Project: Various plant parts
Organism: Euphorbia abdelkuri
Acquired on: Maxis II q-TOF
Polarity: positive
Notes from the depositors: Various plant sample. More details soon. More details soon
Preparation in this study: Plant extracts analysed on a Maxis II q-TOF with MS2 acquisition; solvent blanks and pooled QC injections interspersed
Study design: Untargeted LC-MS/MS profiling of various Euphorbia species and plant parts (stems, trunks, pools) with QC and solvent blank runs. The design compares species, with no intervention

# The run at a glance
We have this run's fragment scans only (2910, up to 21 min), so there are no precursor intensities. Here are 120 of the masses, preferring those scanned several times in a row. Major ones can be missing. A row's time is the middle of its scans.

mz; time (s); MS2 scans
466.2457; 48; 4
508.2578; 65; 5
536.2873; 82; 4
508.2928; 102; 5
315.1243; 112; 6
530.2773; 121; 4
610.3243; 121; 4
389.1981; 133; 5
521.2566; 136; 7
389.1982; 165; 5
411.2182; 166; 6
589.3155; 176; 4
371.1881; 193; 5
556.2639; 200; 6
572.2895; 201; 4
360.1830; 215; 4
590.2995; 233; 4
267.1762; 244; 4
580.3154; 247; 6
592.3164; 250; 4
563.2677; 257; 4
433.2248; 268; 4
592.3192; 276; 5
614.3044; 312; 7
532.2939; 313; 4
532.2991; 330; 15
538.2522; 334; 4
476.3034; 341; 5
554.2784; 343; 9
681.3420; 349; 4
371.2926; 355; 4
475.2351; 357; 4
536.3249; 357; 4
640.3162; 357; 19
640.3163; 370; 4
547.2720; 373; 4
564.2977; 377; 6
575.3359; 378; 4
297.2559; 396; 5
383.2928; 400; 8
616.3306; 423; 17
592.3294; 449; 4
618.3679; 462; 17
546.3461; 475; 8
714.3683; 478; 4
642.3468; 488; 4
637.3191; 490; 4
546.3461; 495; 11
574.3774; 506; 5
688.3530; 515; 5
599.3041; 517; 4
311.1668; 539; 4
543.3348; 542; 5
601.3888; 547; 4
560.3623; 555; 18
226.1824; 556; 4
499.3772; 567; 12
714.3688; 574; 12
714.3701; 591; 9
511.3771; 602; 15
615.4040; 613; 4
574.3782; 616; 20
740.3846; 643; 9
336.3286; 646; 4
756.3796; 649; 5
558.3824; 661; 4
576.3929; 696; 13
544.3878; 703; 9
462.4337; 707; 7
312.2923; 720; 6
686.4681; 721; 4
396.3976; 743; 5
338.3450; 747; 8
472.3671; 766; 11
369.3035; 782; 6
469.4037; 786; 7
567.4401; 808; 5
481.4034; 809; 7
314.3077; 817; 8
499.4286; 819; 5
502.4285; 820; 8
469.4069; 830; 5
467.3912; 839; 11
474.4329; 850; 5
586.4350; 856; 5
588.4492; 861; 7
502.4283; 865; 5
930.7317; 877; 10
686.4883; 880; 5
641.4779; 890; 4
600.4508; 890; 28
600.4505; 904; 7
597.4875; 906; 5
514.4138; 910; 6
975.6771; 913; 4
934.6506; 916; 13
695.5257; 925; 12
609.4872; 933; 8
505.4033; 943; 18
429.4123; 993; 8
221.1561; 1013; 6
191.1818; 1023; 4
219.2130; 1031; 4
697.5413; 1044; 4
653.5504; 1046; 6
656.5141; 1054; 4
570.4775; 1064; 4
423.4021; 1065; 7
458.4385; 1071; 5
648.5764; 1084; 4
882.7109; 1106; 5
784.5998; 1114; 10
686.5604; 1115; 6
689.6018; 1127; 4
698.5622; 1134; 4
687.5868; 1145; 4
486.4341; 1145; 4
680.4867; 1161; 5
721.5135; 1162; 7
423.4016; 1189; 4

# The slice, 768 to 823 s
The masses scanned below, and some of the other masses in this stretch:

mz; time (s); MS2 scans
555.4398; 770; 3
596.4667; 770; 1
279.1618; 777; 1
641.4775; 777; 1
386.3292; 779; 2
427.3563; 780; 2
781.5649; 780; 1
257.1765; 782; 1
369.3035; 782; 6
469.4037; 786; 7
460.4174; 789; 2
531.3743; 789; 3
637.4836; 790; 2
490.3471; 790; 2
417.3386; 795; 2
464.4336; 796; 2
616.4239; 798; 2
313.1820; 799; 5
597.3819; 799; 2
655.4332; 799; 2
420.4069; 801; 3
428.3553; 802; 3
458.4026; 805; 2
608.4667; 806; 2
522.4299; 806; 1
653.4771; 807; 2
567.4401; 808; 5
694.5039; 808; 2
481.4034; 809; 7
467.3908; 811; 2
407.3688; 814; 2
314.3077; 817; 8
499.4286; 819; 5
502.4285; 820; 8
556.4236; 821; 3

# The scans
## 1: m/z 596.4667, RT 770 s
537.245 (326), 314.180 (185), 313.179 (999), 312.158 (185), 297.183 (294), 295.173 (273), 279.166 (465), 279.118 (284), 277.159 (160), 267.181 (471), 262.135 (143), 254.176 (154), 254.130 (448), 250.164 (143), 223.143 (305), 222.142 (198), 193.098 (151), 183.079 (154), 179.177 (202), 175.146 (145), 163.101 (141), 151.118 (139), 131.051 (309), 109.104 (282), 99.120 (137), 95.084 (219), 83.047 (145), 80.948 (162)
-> Ranked ion formulas (unconfirmed): C31H67NO7P+ 0.13.

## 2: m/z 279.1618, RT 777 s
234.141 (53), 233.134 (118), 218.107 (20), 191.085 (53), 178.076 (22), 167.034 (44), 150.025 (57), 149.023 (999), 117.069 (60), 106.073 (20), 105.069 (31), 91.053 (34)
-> Likely formula C16H22O4 ([M+H]+, ion C16H23O4+). Class: Benzene and substituted derivatives.
Peak formulas, by exact mass: m/z 191.085 C15H11+; m/z 167.034 C8H7O4+; m/z 149.023 C8H5O3+; m/z 117.069 C9H9+

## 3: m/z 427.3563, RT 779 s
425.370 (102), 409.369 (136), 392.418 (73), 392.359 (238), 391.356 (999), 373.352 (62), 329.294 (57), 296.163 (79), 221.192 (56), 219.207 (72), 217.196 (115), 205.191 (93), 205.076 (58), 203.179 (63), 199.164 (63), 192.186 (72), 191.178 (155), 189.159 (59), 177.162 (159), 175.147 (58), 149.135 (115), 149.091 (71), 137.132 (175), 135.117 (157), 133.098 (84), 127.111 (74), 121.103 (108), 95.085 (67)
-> Ion formula probably C29H47O2+.

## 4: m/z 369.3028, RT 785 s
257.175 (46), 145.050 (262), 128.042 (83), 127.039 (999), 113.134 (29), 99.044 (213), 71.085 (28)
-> Likely formula C22H40O4 ([M+H]+, ion C22H41O4+).
Peak formulas, by exact mass: m/z 257.175 C14H25O4+; m/z 145.050 C6H9O4+; m/z 127.039 C6H7O3+; m/z 99.044 C5H7O2+

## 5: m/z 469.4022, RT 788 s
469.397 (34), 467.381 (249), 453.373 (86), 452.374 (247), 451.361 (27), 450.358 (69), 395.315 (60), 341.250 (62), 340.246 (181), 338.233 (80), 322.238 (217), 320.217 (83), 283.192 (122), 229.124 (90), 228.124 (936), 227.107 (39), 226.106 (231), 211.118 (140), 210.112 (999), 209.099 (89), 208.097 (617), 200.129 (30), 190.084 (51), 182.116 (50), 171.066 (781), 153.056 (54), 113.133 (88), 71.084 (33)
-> Ion formula probably C27H53N2O4+. This scan alone may not settle the call.
Peak formulas, by exact mass: m/z 469.397 precursor; m/z 453.373 C26H49N2O4+ (loss of CH4); m/z 452.374 C27H50NO4+ (loss of NH3); m/z 395.315 C24H43O4+ (loss of C3H10N2); m/z 340.246 C19H34NO4+; m/z 283.192 C16H27O4+; m/z 228.124 C11H18NO4+; m/z 226.106 C11H16NO4+; m/z 210.112 C11H16NO3+; m/z 208.097 C11H14NO3+; m/z 190.084 C11H12NO2+; m/z 182.116 C10H16NO2+; m/z 171.066 C8H11O4+; m/z 153.056 C8H9O3+; m/z 113.133 C8H17+

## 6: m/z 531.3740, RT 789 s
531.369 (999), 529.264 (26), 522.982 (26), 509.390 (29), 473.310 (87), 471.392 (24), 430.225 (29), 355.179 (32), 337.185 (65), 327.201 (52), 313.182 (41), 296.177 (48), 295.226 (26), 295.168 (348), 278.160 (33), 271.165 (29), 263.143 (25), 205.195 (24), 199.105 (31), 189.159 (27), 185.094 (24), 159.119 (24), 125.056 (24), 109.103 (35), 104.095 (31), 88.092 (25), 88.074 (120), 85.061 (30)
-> Small ions: 109.103 C8H13+, 88.074 C4H10NO+.

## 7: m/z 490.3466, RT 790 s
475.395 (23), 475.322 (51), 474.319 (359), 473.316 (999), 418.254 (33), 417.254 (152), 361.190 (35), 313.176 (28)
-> Ranked ion formulas (unconfirmed): C36H44N+ 0.45. Losses from the precursor: NH3 to 473.316.

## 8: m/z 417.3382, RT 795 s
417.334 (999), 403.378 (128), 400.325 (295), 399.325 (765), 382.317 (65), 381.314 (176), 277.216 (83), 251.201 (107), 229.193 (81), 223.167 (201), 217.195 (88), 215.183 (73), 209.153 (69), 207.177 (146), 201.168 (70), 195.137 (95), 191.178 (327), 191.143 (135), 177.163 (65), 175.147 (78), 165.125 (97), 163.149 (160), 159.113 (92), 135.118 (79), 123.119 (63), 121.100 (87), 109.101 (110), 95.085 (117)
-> Composition C27H45O3+; not identified further. This scan alone may not settle the call.
Chance of each structure: Secalciferol, C=C1CCC(O)CC1=CC=C1CCCC2(C)C1CCC2C(C)CCC(O)C(C)(C)O as [M+H]+, p=0.13; Tacalcitol, C=C1C(=CC=C2CCCC3(C)C2CCC3C(C)CCC(O)C(C)C)CC(O)CC1O as [M+H]+, p=0.06; astropectenol B, CC(C)CCCC(C)C1CC2(O)OOC3CC4CC(O)CCC4(C)C4CCC1(C)C2C34 as [M+H-H2O]+, p=0.04; C=C1CCC(O)(OO)CC1=CC=C1CCCC2(C)C1CCC2C(C)CCCC(C)C as [M+H]+, p=0.03; something else, p=0.74
Peak formulas, by exact mass: m/z 417.334 precursor; m/z 399.325 C27H43O2+ (loss of H2O); m/z 381.314 C27H41O+ (loss of 2 H2O); m/z 277.216 C18H29O2+; m/z 251.201 C16H27O2+; m/z 229.193 C17H25+; m/z 223.167 C14H23O2+; m/z 217.195 C16H25+; m/z 209.153 C13H21O2+; m/z 195.137 C12H19O2+; m/z 191.178 C14H23+; m/z 191.143 C13H19O+; m/z 177.163 C13H21+; m/z 175.147 C13H19+; m/z 165.125 C11H17O+; m/z 163.149 C12H19+; m/z 135.118 C10H15+; m/z 121.100 C9H13+; m/z 109.101 C8H13+; m/z 95.085 C7H11+

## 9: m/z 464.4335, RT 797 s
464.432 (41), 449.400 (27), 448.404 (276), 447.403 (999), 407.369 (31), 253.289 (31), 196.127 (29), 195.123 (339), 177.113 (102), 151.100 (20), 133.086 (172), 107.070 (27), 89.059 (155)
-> Tentatively 2-[2-[2-(2-octadecoxyethoxy)ethoxy]ethoxy]ethanol, CCCCCCCCCCCCCCCCCCOCCOCCOCCOCCO or a related isomer (C26H54O5, [M+NH4]+). Class: Organooxygen compounds.
Peak formulas, by exact mass: m/z 464.432 precursor; m/z 447.403 C26H55O5+ (loss of NH3); m/z 195.123 C8H19O5+

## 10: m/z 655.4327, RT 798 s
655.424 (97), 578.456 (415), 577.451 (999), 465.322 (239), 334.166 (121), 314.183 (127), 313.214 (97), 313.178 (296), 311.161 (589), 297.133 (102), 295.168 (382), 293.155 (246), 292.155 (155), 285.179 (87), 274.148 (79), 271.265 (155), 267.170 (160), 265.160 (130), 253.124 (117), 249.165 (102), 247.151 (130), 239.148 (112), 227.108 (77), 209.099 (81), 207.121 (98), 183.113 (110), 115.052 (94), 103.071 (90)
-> Ranked ion formulas (unconfirmed): C36H64O8P+ 0.18.

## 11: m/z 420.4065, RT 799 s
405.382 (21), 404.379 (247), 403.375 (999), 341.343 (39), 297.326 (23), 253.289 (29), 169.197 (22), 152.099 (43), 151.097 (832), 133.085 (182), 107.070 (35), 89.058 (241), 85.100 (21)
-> Tentatively 2-[2-(2-octadecoxyethoxy)ethoxy]ethanol, CCCCCCCCCCCCCCCCCCOCCOCCOCCO or a related isomer (C24H50O4, [M+NH4]+).
Peak formulas, by exact mass: m/z 403.375 C24H51O4+ (loss of NH3); m/z 151.097 C6H15O4+

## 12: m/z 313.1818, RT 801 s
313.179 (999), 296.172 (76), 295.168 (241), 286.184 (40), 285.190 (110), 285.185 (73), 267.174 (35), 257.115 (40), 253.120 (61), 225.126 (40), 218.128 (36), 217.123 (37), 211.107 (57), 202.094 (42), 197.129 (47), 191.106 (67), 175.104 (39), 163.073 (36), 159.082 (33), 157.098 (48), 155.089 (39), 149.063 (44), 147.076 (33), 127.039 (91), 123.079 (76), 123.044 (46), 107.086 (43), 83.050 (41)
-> Ion formula probably C20H25O3+.
Peak formulas, by exact mass: m/z 313.179 precursor; m/z 285.185 C19H25O2+ (loss of CO); m/z 267.174 C19H23O+ (loss of CH2O2); m/z 257.115 C16H17O3+ (loss of C4H8); m/z 253.120 C17H17O2+ (loss of C3H8O); m/z 225.126 C16H17O+ (loss of C4H8O2); m/z 217.123 C14H17O2+ (loss of C6H8O); m/z 191.106 C12H15O2+; m/z 163.073 C10H11O2+; m/z 127.039 C6H7O3+; m/z 123.079 C8H11O+; m/z 123.044 C7H7O2+; m/z 107.086 C8H11+; m/z 83.050 C5H7O+

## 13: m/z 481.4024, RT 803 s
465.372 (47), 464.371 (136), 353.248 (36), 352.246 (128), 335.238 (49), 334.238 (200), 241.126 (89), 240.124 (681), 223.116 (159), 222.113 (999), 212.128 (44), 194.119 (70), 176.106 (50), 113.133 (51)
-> Ion formula probably C28H53N2O4+. This scan alone may not settle the call.
Peak formulas, by exact mass: m/z 464.371 C28H50NO4+ (loss of NH3); m/z 352.246 C20H34NO4+; m/z 240.124 C12H18NO4+; m/z 222.113 C12H16NO3+; m/z 212.128 C11H18NO3+; m/z 194.119 C11H16NO2+; m/z 176.106 C11H14NO+; m/z 113.133 C8H17+

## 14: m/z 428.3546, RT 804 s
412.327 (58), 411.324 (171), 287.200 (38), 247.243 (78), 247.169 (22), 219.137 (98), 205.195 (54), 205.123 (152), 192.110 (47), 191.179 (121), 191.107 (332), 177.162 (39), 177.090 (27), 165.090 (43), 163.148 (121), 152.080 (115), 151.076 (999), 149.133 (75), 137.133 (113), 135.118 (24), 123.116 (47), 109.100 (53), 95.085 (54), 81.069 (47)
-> Likely gamma-Tocotrienol, CC(C)=CCCC(C)=CCCC(C)=CCCC1(C)CCc2cc(O)c(C)c(C)c2O1 or a close isomer (C28H42O2, [M+NH4]+). Class: Prenol lipids.
Chance of each structure for C28H42O2 [M+NH4]+: gamma-Tocotrienol, CC(C)=CCCC(C)=CCCC(C)=CCCC1(C)CCc2cc(O)c(C)c(C)c2O1, p=0.18; beta-Tocotrienol, CC(C)=CCCC(C)=CCCC(C)=CCCC1(C)CCc2c(C)c(O)cc(C)c2O1, p=0.18; CC(C)=CCCC(C)=CCCC(C)=CCCC1(C)CCc2c(cc(C)c(O)c2C)O1, p=0.04; COc1ccc2c(c1C)CCC(C)(CCC=C(C)CCC=C(C)CCC=C(C)C)O2, p=0.03; something else, p=0.57
Peak formulas, by exact mass: m/z 411.324 C28H43O2+ (loss of NH3); m/z 247.243 C18H31+; m/z 219.137 C14H19O2+; m/z 205.195 C15H25+; m/z 205.123 C13H17O2+; m/z 191.179 C14H23+; m/z 191.107 C12H15O2+; m/z 165.090 C10H13O2+; m/z 163.148 C12H19+; m/z 151.076 C9H11O2+; m/z 149.133 C11H17+; m/z 137.133 C10H17+; m/z 123.116 C9H15+; m/z 109.100 C8H13+; m/z 95.085 C7H11+; m/z 81.069 C6H9+

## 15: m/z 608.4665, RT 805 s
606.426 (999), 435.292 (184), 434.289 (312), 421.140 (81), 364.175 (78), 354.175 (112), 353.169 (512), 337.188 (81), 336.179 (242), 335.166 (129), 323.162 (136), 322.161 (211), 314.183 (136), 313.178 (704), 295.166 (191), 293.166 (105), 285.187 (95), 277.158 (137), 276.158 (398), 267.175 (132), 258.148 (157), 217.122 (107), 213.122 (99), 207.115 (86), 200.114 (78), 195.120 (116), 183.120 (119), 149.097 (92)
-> Ion formula probably C34H62N3O6+. Another ion of the same compound would help confirm this.
Peak formulas, by exact mass: m/z 434.289 C25H40NO5+; m/z 353.169 C17H25N2O6+; m/z 336.179 C18H26NO5+; m/z 293.166 C19H21N2O+; m/z 285.187 C19H25O2+; m/z 277.158 C20H21O+; m/z 267.175 C19H23O+; m/z 258.148 C16H20NO2+; m/z 217.122 C14H17O2+; m/z 213.122 C10H17N2O3+; m/z 149.097 C10H13O+

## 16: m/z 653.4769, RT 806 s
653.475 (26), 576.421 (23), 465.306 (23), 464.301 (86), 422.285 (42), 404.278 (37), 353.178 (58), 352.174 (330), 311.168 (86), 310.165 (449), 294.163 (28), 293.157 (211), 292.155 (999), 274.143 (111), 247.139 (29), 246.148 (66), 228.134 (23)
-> Likely formula C36H61NO8 ([M+NH4]+, ion C36H65N2O8+).
Peak formulas, by exact mass: m/z 653.475 precursor; m/z 464.301 C26H42NO6+; m/z 352.174 C18H26NO6+; m/z 310.165 C16H24NO5+; m/z 292.155 C16H22NO4+; m/z 274.143 C16H20NO3+; m/z 246.148 C15H20NO2+

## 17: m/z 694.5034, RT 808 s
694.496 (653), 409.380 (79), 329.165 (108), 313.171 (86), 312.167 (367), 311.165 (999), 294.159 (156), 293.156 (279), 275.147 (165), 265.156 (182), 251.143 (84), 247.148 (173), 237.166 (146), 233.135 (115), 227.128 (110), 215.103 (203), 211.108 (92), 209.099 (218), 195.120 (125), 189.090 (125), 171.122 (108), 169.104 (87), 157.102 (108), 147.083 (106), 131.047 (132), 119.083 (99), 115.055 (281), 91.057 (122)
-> Ion formula probably C38H68N3O8+. Another ion of the same compound would help confirm this.
Peak formulas, by exact mass: m/z 694.496 precursor; m/z 329.165 C22H21N2O+; m/z 311.165 C20H23O3+; m/z 294.159 C18H20N3O+; m/z 275.147 C13H23O6+; m/z 251.143 C18H19O+; m/z 247.148 C19H19+; m/z 237.166 C18H21+; m/z 233.135 C11H21O5+; m/z 227.128 C12H19O4+; m/z 215.103 C9H15N2O4+; m/z 211.108 C10H15N2O3+; m/z 189.090 C12H13O2+; m/z 157.102 C12H13+; m/z 115.055 C9H7+

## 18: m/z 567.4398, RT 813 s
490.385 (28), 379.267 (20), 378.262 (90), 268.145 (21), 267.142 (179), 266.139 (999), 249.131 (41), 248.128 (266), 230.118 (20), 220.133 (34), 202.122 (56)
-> Likely formula C32H55NO6 ([M+NH4]+, ion C32H59N2O6+).
Peak formulas, by exact mass: m/z 378.262 C22H36NO4+; m/z 266.139 C14H20NO4+; m/z 248.128 C14H18NO3+; m/z 202.122 C13H16NO+

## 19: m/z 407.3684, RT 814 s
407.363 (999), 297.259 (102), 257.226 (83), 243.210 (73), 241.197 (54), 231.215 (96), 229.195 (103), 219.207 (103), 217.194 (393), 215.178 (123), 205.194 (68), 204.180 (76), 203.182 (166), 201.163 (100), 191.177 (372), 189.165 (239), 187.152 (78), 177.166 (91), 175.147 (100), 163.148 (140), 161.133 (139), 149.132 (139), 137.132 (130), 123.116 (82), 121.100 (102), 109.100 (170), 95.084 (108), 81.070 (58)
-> Composition C30H47+; not identified further. This scan alone may not settle the call.
Peak formulas, by exact mass: m/z 407.363 precursor; m/z 297.259 C22H33+; m/z 257.226 C19H29+; m/z 243.210 C18H27+; m/z 241.197 C18H25+; m/z 229.195 C17H25+; m/z 217.194 C16H25+; m/z 215.178 C16H23+; m/z 205.194 C15H25+; m/z 201.163 C15H21+; m/z 191.177 C14H23+; m/z 189.165 C14H21+; m/z 175.147 C13H19+; m/z 163.148 C12H19+; m/z 161.133 C12H17+; m/z 149.132 C11H17+; m/z 137.132 C10H17+; m/z 123.116 C9H15+; m/z 121.100 C9H13+; m/z 109.100 C8H13+; m/z 95.084 C7H11+; m/z 81.070 C6H9+

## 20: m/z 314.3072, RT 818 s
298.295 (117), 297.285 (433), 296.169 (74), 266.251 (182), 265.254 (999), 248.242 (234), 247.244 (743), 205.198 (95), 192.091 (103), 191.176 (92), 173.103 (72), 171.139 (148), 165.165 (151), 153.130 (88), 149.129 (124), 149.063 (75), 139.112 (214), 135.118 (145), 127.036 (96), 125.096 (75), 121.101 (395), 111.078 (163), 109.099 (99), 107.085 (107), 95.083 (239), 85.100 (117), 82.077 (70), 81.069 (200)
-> A weak lead: FA 18:1 methyl ester, C19H36O2, [M+NH4]+.
Peak formulas, by exact mass: m/z 265.254 C18H33O+; m/z 247.244 C18H31+; m/z 171.139 C10H19O2+; m/z 165.165 C12H21+; m/z 139.112 C9H15O+; m/z 135.118 C10H15+; m/z 125.096 C8H13O+; m/z 121.101 C9H13+; m/z 107.085 C8H11+; m/z 95.083 C7H11+; m/z 85.100 C6H13+; m/z 81.069 C6H9+

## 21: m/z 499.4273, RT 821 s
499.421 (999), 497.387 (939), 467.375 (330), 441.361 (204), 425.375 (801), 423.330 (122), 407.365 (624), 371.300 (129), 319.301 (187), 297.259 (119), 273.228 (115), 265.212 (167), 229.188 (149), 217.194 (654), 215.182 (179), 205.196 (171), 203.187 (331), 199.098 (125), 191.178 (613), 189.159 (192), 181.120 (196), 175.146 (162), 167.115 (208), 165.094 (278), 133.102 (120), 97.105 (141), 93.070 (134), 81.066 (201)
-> Ion formula probably C32H55N2O2+. Another ion of the same compound would help confirm this.
Peak formulas, by exact mass: m/z 499.421 precursor; m/z 425.375 C30H49O+ (loss of C2H6N2O); m/z 319.301 C22H39O+; m/z 297.259 C22H33+; m/z 229.188 C12H25N2O2+; m/z 217.194 C16H25+; m/z 205.196 C15H25+; m/z 191.178 C14H23+; m/z 189.159 C9H21N2O2+; m/z 181.120 C11H17O2+; m/z 175.146 C13H19+; m/z 133.102 C10H13+; m/z 93.070 C7H9+

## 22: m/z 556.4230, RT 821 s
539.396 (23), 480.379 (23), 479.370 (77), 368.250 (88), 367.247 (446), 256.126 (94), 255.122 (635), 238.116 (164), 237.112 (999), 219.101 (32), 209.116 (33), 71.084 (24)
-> Ion formula probably C31H58NO7+. This scan alone may not settle the call.
Peak formulas, by exact mass: m/z 479.370 C29H51O5+ (loss of C2H7NO2); m/z 367.247 C21H35O5+; m/z 255.122 C13H19O5+; m/z 237.112 C13H17O4+

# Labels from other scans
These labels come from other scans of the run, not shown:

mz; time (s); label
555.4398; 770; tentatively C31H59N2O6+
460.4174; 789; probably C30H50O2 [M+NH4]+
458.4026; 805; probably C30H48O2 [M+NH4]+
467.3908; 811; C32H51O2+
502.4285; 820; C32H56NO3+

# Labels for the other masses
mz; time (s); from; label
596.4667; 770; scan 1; unassigned
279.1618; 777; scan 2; probably C16H22O4 [M+H]+
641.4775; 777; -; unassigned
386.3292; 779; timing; probably [M+NH4]+ of the molecule that gives 369.3035 (C22H40O4)
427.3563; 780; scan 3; tentatively C29H47O2+
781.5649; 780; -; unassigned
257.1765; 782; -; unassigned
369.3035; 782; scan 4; probably C22H40O4 [M+H]+
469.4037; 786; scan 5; tentatively C27H53N2O4+
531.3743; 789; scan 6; unassigned
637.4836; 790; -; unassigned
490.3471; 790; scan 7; unassigned
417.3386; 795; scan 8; probably C27H45O3+
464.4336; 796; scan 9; tentatively 2-[2-[2-(2-octadecoxyethoxy)ethoxy]ethoxy]ethanol or an isomer, C26H54O5 [M+NH4]+, usually a lab contaminant
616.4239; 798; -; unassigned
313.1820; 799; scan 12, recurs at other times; tentatively C20H25O3+ (perhaps background, or a peak's tail)
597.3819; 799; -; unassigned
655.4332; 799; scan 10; unassigned
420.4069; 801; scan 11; tentatively 2-[2-(2-octadecoxyethoxy)ethoxy]ethanol or an isomer, C24H50O4 [M+NH4]+, usually a lab contaminant
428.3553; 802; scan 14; likely gamma-Tocotrienol or an isomer, C28H42O2 [M+NH4]+
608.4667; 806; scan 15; tentatively C34H62N3O6+
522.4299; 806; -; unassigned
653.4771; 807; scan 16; probably C36H61NO8 [M+NH4]+
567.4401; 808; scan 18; probably C32H55NO6 [M+NH4]+
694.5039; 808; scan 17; tentatively C38H68N3O8+
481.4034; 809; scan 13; tentatively C28H53N2O4+
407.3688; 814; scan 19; probably C30H47+
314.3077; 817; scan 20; tentatively FA 18:1 methyl ester, C19H36O2 [M+NH4]+
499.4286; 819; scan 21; tentatively C32H55N2O2+
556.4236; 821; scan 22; tentatively C31H58NO7+

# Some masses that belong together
- At 782 s, 2 masses probably come from one molecule, C22H40O4: 369.3035 [M+H]+ and 386.3292 [M+NH4]+.